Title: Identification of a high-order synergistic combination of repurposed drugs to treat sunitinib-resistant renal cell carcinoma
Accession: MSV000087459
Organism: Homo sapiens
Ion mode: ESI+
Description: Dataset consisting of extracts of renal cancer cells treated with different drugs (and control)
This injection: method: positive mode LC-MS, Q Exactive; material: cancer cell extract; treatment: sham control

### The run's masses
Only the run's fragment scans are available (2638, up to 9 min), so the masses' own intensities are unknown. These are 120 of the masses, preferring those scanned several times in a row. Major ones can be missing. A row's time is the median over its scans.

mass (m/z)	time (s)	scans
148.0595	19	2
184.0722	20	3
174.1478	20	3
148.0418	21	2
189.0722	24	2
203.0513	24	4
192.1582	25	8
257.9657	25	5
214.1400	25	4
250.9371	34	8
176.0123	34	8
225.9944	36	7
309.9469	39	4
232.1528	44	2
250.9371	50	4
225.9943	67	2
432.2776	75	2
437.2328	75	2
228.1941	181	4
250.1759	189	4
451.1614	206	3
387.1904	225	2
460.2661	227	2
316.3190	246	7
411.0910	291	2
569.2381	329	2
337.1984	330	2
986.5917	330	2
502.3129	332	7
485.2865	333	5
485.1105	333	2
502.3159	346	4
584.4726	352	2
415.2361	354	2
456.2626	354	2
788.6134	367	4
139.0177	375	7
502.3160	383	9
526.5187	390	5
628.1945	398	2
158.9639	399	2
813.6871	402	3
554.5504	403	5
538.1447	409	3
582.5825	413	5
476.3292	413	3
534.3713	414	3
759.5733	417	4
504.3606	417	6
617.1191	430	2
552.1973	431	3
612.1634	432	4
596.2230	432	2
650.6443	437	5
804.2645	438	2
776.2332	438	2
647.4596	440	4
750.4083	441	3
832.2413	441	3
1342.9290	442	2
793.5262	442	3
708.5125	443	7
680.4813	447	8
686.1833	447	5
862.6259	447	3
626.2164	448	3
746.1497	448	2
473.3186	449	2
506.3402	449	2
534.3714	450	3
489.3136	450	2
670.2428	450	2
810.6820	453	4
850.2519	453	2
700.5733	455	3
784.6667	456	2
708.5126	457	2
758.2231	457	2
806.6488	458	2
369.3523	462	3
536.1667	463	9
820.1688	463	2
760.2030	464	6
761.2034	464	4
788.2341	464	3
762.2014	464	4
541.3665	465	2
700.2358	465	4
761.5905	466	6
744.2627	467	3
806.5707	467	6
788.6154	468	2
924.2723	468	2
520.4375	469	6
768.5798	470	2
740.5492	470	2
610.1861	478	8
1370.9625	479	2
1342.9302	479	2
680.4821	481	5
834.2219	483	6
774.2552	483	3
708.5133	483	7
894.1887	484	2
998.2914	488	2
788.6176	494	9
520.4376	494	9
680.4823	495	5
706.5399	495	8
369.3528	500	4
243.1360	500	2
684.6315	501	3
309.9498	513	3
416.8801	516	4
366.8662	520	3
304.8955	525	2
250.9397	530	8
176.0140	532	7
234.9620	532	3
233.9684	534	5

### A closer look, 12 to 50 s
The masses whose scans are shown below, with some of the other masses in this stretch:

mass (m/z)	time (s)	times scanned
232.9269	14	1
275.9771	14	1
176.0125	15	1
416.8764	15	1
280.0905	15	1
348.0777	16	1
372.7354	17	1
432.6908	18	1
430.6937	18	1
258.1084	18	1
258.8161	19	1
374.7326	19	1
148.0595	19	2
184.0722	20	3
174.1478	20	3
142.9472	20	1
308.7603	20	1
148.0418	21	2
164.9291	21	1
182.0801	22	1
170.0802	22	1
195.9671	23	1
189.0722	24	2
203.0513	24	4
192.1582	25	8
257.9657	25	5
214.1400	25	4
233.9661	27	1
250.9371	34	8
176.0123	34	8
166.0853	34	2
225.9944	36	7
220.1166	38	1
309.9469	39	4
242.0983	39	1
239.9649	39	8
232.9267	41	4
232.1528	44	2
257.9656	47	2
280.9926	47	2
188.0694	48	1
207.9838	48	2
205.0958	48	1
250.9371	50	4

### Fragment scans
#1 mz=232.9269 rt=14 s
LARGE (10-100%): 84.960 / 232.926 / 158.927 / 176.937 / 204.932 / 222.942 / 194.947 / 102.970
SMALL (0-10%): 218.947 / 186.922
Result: Reads as inorganic or metal-containing ion.

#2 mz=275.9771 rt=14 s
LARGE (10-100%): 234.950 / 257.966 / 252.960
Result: Reads as inorganic or metal-containing ion.

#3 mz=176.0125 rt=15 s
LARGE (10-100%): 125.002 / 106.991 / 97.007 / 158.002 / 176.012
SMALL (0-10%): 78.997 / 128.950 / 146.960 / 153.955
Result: Likely calcium adduct ion: CaC6H6N3O+. This scan alone may not settle the call.

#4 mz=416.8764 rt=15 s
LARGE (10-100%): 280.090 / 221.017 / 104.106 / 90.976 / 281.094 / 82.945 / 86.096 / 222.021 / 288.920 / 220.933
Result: Not annotated.

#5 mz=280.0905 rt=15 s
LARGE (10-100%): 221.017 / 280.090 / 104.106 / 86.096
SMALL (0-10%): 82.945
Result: [M+Na]+ of C8H20NO6P: Glycero-3-phosphocholine, C[N+](C)(C)CCOP(=O)([O-])OCC(O)CO. Class: Glycerophospholipids.
Annotated peaks:
280.090 C8H20NNaO6P+ (precursor)
221.017 C5H11NaO6P+ (piece *CCOP(=O)([O-])OCC(O)CO)
104.106 C5H14NO+ choline
86.096 C5H12N+
Chance of each structure for C8H20NO6P [M+Na]+:
Glycero-3-phosphocholine, C[N+](C)(C)CCOP(=O)([O-])OCC(O)CO, p=0.98
other, p=0.02

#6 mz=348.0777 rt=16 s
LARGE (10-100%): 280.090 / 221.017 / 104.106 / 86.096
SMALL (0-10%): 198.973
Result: Unknown.

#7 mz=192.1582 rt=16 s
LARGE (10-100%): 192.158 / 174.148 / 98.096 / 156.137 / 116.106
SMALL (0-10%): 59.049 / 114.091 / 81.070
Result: Level 2: Triisopropanolamine | C9H21NO3 | [M+H]+ | CC(O)CN(CC(C)O)CC(C)O.
Annotated peaks:
192.158 C9H22NO3+ (precursor)
174.148 C9H20NO2+ loss of H2O
156.137 C9H18NO+ loss of 2 H2O
116.106 C6H14NO+ loss of C3H8O2
114.091 C6H12NO+
98.096 C6H12N+
81.070 C6H9+
59.049 C3H7O+

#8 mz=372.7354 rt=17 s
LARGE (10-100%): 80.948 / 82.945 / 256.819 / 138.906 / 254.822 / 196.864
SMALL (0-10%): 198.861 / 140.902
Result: Reads as inorganic or metal-containing ion.

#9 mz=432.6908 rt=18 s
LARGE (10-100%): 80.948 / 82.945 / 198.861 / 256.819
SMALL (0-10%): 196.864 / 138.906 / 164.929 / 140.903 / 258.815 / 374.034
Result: Reads as inorganic or metal-containing ion.

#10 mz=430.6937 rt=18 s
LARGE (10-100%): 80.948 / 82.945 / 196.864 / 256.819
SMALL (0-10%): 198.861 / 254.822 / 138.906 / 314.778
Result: Reads as inorganic or metal-containing ion.

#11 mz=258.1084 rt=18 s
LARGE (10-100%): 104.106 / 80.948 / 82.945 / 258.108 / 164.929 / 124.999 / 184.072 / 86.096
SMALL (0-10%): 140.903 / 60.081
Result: Elutes with scan 5, and the two masses fit one molecule, C8H20NO6P, as [M+Na]+ there and [M+H]+ here. The ion is then C8H21NO6P+.
Annotated peaks:
258.108 C8H21NO6P+ (precursor)
184.072 C5H15NO4P+ loss of C3H6O2
124.999 C2H6O4P+
104.106 C5H14NO+
86.096 C5H12N+

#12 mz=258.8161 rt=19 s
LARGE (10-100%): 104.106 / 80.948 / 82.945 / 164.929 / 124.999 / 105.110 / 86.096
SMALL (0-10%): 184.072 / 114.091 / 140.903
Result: Reads as inorganic or metal-containing ion.

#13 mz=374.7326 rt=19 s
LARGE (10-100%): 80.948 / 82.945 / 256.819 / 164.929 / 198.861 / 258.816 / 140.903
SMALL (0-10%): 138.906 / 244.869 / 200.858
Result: Reads as inorganic or metal-containing ion.

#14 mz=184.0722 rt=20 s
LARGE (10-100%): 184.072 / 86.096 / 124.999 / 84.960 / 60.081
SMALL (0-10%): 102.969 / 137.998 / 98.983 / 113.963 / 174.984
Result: The ion is C5H15NO4P+. Class: Organonitrogen compounds. Possibly formed in the source.
Annotated peaks:
184.072 C5H15NO4P+ (precursor)
124.999 C2H6O4P+ loss of C3H9N
98.983 H4O4P+ loss of C5H11N
86.096 C5H12N+ loss of H3PO4
60.081 C3H10N+

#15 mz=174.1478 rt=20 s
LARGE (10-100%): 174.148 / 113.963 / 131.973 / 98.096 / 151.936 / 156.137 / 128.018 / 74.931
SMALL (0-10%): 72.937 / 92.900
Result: Ion C9H20NO2+, likely [M+H]+ of C9H19NO2; structure open.

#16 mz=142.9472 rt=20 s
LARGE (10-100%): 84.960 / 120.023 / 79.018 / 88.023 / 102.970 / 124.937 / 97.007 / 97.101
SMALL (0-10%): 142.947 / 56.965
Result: Precursor loses H2O to 124.937.

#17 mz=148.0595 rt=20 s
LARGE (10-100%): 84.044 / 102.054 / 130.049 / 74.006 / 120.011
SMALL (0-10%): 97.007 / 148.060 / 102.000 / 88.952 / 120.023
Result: Likely glutamic acid, NC(CCC(=O)O)C(=O)O (C5H9NO4, [M+H]+). Class: Carboxylic acids and derivatives.
Annotated peaks:
148.060 C5H10NO4+ (precursor)
130.049 C5H8NO3+ loss of H2O
102.054 C4H8NO2+ loss of CH2O2
84.044 C4H6NO+ loss of CH2O2 + H2O
Chance of each structure for C5H9NO4 [M+H]+:
glutamic acid, NC(CCC(=O)O)C(=O)O, p=0.80
2-hydroxyglutaramic acid, NC(=O)CCC(O)C(=O)O, p=0.04
other, p=0.16

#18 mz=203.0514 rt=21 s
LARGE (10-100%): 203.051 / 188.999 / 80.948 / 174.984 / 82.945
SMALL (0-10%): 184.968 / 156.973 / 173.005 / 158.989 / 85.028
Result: Likely iron adduct ion: FeC11H15+.

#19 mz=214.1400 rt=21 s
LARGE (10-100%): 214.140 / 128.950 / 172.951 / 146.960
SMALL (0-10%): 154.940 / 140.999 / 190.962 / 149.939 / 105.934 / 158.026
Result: Elutes with scan 7, and together they fit one molecule, C9H21NO3, as [M+H]+ there and [M+Na]+ here. That would make the ion C9H21NNaO3+.

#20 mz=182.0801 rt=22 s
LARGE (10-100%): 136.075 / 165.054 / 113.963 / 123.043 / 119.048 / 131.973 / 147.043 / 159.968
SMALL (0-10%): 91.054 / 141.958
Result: [M+H]+ of C9H11NO3: Tyrosine, NC(Cc1ccc(O)cc1)C(=O)O. Class: Carboxylic acids and derivatives.
Annotated peaks:
165.054 C9H9O3+ loss of NH3
147.043 C9H7O2+ loss of H2O + NH3
136.075 C8H10NO+ tyrosine immonium
123.043 C7H7O2+ loss of C2H5NO
119.048 C8H7O+ loss of CH5NO2
91.054 C7H7+ benzyl/tropylium
Chance of each structure for C9H11NO3 [M+H]+:
Tyrosine, NC(Cc1ccc(O)cc1)C(=O)O, p=0.94
other, p=0.06

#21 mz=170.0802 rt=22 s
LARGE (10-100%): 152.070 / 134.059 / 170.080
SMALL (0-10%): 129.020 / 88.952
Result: Likely pyridoxine, Cc1ncc(CO)c(CO)c1O (C8H11NO3, [M+H]+).
Annotated peaks:
170.080 C8H12NO3+ (precursor)
152.070 C8H10NO2+ loss of H2O
134.059 C8H8NO+ loss of 2 H2O
Chance of each structure for C8H11NO3 [M+H]+:
pyridoxine, Cc1ncc(CO)c(CO)c1O, p=0.88
other, p=0.12

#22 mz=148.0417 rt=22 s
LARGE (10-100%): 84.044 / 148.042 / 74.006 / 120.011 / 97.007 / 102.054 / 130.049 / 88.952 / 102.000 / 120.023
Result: Tentative composition C5H10NO2S+.
Annotated peaks:
148.042 C5H10NO2S+ (precursor)
120.011 C3H6NO2S+ loss of C2H4
102.054 C4H8NO2+ loss of CH2S
102.000 C3H4NOS+ loss of C2H6O
84.044 C4H6NO+ loss of CH4OS
74.006 C2H4NS+ loss of C3H6O2

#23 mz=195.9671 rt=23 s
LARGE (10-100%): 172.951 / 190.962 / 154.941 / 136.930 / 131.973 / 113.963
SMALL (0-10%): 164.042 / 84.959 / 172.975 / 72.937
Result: Reads as inorganic or metal-containing ion.

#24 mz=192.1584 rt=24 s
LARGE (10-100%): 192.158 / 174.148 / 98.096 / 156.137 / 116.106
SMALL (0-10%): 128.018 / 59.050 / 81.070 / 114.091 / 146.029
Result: [M+H]+, C9H21NO3, CC(O)CN(CC(C)O)CC(C)O, Triisopropanolamine [level 2].
Annotated peaks:
192.158 C9H22NO3+ (precursor)
174.148 C9H20NO2+ loss of H2O
156.137 C9H18NO+ loss of 2 H2O
116.106 C6H14NO+ loss of C3H8O2
114.091 C6H12NO+
98.096 C6H12N+
81.070 C6H9+
59.050 C3H7O+

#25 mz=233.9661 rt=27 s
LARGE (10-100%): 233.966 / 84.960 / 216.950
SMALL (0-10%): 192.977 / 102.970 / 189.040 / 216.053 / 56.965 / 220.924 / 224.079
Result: Reads as metal adduct ion. This scan alone may not settle the call.

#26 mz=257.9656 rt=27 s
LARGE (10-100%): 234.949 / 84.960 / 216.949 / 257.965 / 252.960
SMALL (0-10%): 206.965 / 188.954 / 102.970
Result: Reads as inorganic or metal-containing ion.

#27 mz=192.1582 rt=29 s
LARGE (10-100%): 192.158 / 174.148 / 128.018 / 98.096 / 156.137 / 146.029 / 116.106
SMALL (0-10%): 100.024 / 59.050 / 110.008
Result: [M+H]+ of C9H21NO3: Triisopropanolamine, CC(O)CN(CC(C)O)CC(C)O.
Annotated peaks:
192.158 C9H22NO3+ (precursor)
174.148 C9H20NO2+ loss of H2O
156.137 C9H18NO+ loss of 2 H2O
116.106 C6H14NO+ loss of C3H8O2
98.096 C6H12N+
59.050 C3H7O+
Chance of each structure for C9H21NO3 [M+H]+:
Triisopropanolamine, CC(O)CN(CC(C)O)CC(C)O, p=0.90
other, p=0.10

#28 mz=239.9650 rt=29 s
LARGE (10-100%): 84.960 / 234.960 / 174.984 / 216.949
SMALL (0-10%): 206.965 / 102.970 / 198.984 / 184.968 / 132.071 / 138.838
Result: Reads as inorganic or metal-containing ion.

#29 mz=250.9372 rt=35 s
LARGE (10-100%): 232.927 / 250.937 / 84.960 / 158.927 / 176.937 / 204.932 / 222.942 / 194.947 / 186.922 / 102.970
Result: Reads as inorganic or metal-containing ion.

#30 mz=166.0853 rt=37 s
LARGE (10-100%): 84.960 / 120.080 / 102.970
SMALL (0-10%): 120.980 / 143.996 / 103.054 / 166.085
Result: Likely Phenylalanine, NC(Cc1ccccc1)C(=O)O (C9H11NO2, [M+H]+). Much of the strong signal is not assigned to this ion.

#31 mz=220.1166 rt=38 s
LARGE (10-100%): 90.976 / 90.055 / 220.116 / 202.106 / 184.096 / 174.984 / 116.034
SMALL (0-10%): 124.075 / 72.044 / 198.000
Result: Likely pantothenic acid, CC(C)(CO)C(O)C(=O)NCCC(=O)O (C9H17NO5, [M+H]+). Class: Organooxygen compounds.
Annotated peaks:
220.116 C9H18NO5+ (precursor)
202.106 C9H16NO4+ loss of H2O
184.096 C9H14NO3+ loss of 2 H2O
124.075 C7H10NO+
116.034 C4H6NO3+ (piece *C(=O)NCCC(=O)O)
90.055 C3H8NO2+
72.044 C3H6NO+
Chance of each structure for C9H17NO5 [M+H]+:
pantothenic acid, CC(C)(CO)C(O)C(=O)NCCC(=O)O, p=0.82
other, p=0.18

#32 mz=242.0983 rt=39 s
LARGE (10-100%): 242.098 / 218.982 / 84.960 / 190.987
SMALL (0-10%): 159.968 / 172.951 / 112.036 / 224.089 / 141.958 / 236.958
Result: Elutes with scan 31, and the two masses fit one molecule, C9H17NO5, as [M+H]+ there and [M+Na]+ here. So this ion is probably C9H17NNaO5+.

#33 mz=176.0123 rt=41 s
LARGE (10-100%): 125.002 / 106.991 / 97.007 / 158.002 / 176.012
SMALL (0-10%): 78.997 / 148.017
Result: Formula C4H5N3O3S ([M+H]+), rings plus double bonds: 4. No structure assigned.
Annotated peaks:
176.012 C4H6N3O3S+ (precursor)
158.002 C4H4N3O2S+ loss of H2O

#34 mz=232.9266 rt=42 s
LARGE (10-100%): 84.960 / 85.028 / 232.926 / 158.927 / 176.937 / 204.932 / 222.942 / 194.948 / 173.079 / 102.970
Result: Reads as inorganic or metal-containing ion.

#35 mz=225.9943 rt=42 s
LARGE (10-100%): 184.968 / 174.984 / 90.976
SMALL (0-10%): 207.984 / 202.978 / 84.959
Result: Reads as inorganic or metal-containing ion.

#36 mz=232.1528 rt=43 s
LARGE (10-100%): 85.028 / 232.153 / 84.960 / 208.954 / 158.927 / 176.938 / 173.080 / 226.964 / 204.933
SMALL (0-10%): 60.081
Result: The ion is C11H22NO4+. Class: Fatty Acyls.
Annotated peaks:
232.153 C11H22NO4+ (precursor)
173.080 C8H13O4+ loss of C3H9N
85.028 C4H5O2+
60.081 C3H10N+

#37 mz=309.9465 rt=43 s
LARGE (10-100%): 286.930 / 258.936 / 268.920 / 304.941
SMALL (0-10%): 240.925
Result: Reads as inorganic or metal-containing ion.

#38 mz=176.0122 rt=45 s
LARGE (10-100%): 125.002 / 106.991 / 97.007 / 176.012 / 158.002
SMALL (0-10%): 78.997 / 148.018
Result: Formula only (level 4): C4H5N3O3S, [M+H]+.
Annotated peaks:
176.012 C4H6N3O3S+ (precursor)
158.002 C4H4N3O2S+ loss of H2O

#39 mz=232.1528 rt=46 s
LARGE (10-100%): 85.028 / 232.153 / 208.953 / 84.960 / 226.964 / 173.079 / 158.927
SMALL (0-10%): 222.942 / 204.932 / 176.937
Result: The ion is C11H22NO4+. Class: Fatty Acyls.
Annotated peaks:
232.153 C11H22NO4+ (precursor)
173.079 C8H13O4+ loss of C3H9N
85.028 C4H5O2+

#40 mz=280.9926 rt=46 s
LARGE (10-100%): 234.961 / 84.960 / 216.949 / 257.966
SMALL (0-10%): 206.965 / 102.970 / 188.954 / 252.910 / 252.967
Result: Reads as inorganic or metal-containing ion.

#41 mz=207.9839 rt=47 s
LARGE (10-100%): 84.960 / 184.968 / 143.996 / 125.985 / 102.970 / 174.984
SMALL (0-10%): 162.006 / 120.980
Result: Reads as inorganic or metal-containing ion.

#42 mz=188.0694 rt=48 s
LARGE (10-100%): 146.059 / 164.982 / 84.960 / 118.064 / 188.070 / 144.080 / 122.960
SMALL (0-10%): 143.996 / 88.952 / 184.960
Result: Tentative composition C11H10NO2+.
Annotated peaks:
188.070 C11H10NO2+ (precursor)
146.059 C9H8NO+ loss of C2H2O
144.080 C10H10N+ loss of CO2
118.064 C8H8N+ loss of C3H2O2

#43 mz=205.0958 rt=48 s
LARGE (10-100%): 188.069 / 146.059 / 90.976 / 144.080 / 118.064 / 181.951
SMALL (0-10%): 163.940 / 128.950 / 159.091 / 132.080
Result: Likely Tryptophan, NC(Cc1c[nH]c2ccccc12)C(=O)O (C11H12N2O2, [M+H]+).
Annotated peaks:
188.069 C11H10NO2+ loss of NH3
159.091 C10H11N2+ tryptophan immonium
146.059 C9H8NO+ loss of C2H5NO
144.080 C10H10N+ loss of CH3NO2
132.080 C9H10N+ (piece *Cc1c[nH]c2ccccc12)
118.064 C8H8N+ (piece *c1c[nH]c2ccccc12)
Chance of each structure for C11H12N2O2 [M+H]+:
Tryptophan, NC(Cc1c[nH]c2ccccc12)C(=O)O, p=0.80
other, p=0.20

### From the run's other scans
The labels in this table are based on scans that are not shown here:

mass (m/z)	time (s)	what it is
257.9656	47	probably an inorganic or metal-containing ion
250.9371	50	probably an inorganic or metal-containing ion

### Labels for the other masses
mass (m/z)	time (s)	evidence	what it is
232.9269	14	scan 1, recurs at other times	probably an inorganic or metal-containing ion (perhaps background, or a peak's tail)
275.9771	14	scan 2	probably an inorganic or metal-containing ion
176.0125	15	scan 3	probably a calcium adduct ion
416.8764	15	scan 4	unlabelled
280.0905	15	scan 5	Glycero-3-phosphocholine, C8H20NO6P [M+Na]+
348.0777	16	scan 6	unlabelled
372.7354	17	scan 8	probably an inorganic or metal-containing ion
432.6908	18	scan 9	probably an inorganic or metal-containing ion
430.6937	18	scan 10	probably an inorganic or metal-containing ion
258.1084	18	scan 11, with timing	probably [M+H]+ of the molecule that gives 280.0905 (Glycero-3-phosphocholine)
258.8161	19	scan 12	probably an inorganic or metal-containing ion
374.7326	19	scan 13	probably an inorganic or metal-containing ion
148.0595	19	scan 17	likely glutamic acid, C5H9NO4 [M+H]+
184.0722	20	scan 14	C5H15NO4P+
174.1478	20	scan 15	probably C9H19NO2 [M+H]+
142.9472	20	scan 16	unlabelled
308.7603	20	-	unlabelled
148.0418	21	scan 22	tentatively C5H10NO2S+
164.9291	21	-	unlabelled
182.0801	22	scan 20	Tyrosine, C9H11NO3 [M+H]+
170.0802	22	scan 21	likely pyridoxine, C8H11NO3 [M+H]+
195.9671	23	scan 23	probably an inorganic or metal-containing ion
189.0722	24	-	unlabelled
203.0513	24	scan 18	probably an iron adduct ion
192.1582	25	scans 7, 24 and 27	putatively Triisopropanolamine, C9H21NO3 [M+H]+, usually a lab contaminant
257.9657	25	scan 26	probably an inorganic or metal-containing ion
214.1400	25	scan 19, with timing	probably [M+Na]+ of the molecule that gives 192.1582 (putatively Triisopropanolamine), usually a lab contaminant
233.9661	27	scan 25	probably a metal adduct ion
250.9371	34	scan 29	probably an inorganic or metal-containing ion
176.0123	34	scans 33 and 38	probably C4H5N3O3S [M+H]+
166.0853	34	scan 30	likely Phenylalanine, C9H11NO2 [M+H]+ (the spectrum may be mixed)
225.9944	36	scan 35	probably an inorganic or metal-containing ion
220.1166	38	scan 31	likely pantothenic acid, C9H17NO5 [M+H]+
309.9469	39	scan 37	probably an inorganic or metal-containing ion
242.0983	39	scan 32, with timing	probably [M+Na]+ of the molecule that gives 220.1166 (likely pantothenic acid)
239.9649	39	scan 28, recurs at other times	probably an inorganic or metal-containing ion (perhaps background, or a peak's tail)
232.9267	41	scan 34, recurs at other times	probably an inorganic or metal-containing ion (perhaps background, or a peak's tail)
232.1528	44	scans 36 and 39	C11H22NO4+
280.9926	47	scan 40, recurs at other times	probably an inorganic or metal-containing ion (perhaps background, or a peak's tail)
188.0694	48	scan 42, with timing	probably [M+H-NH3]+ of the molecule that gives 205.0958 (likely Tryptophan)
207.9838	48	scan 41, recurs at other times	probably an inorganic or metal-containing ion (perhaps background, or a peak's tail)
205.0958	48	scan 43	likely Tryptophan, C11H12N2O2 [M+H]+

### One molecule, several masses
- At 15 s, 2 masses probably come from one molecule, Glycero-3-phosphocholine (C8H20NO6P): 280.0905 [M+Na]+ and 258.1084 [M+H]+.
- At 25 s, 2 masses probably come from one molecule, putatively Triisopropanolamine (C9H21NO3), usually a lab contaminant: 192.1582 [M+H]+ and 214.1400 [M+Na]+.
- At 38 s, 2 masses probably come from one molecule, likely pantothenic acid (C9H17NO5): 220.1166 [M+H]+ and 242.0983 [M+Na]+.
- At 48 s, 2 masses probably come from one molecule, likely Tryptophan (C11H12N2O2): 205.0958 [M+H]+ and 188.0694 [M+H-NH3]+.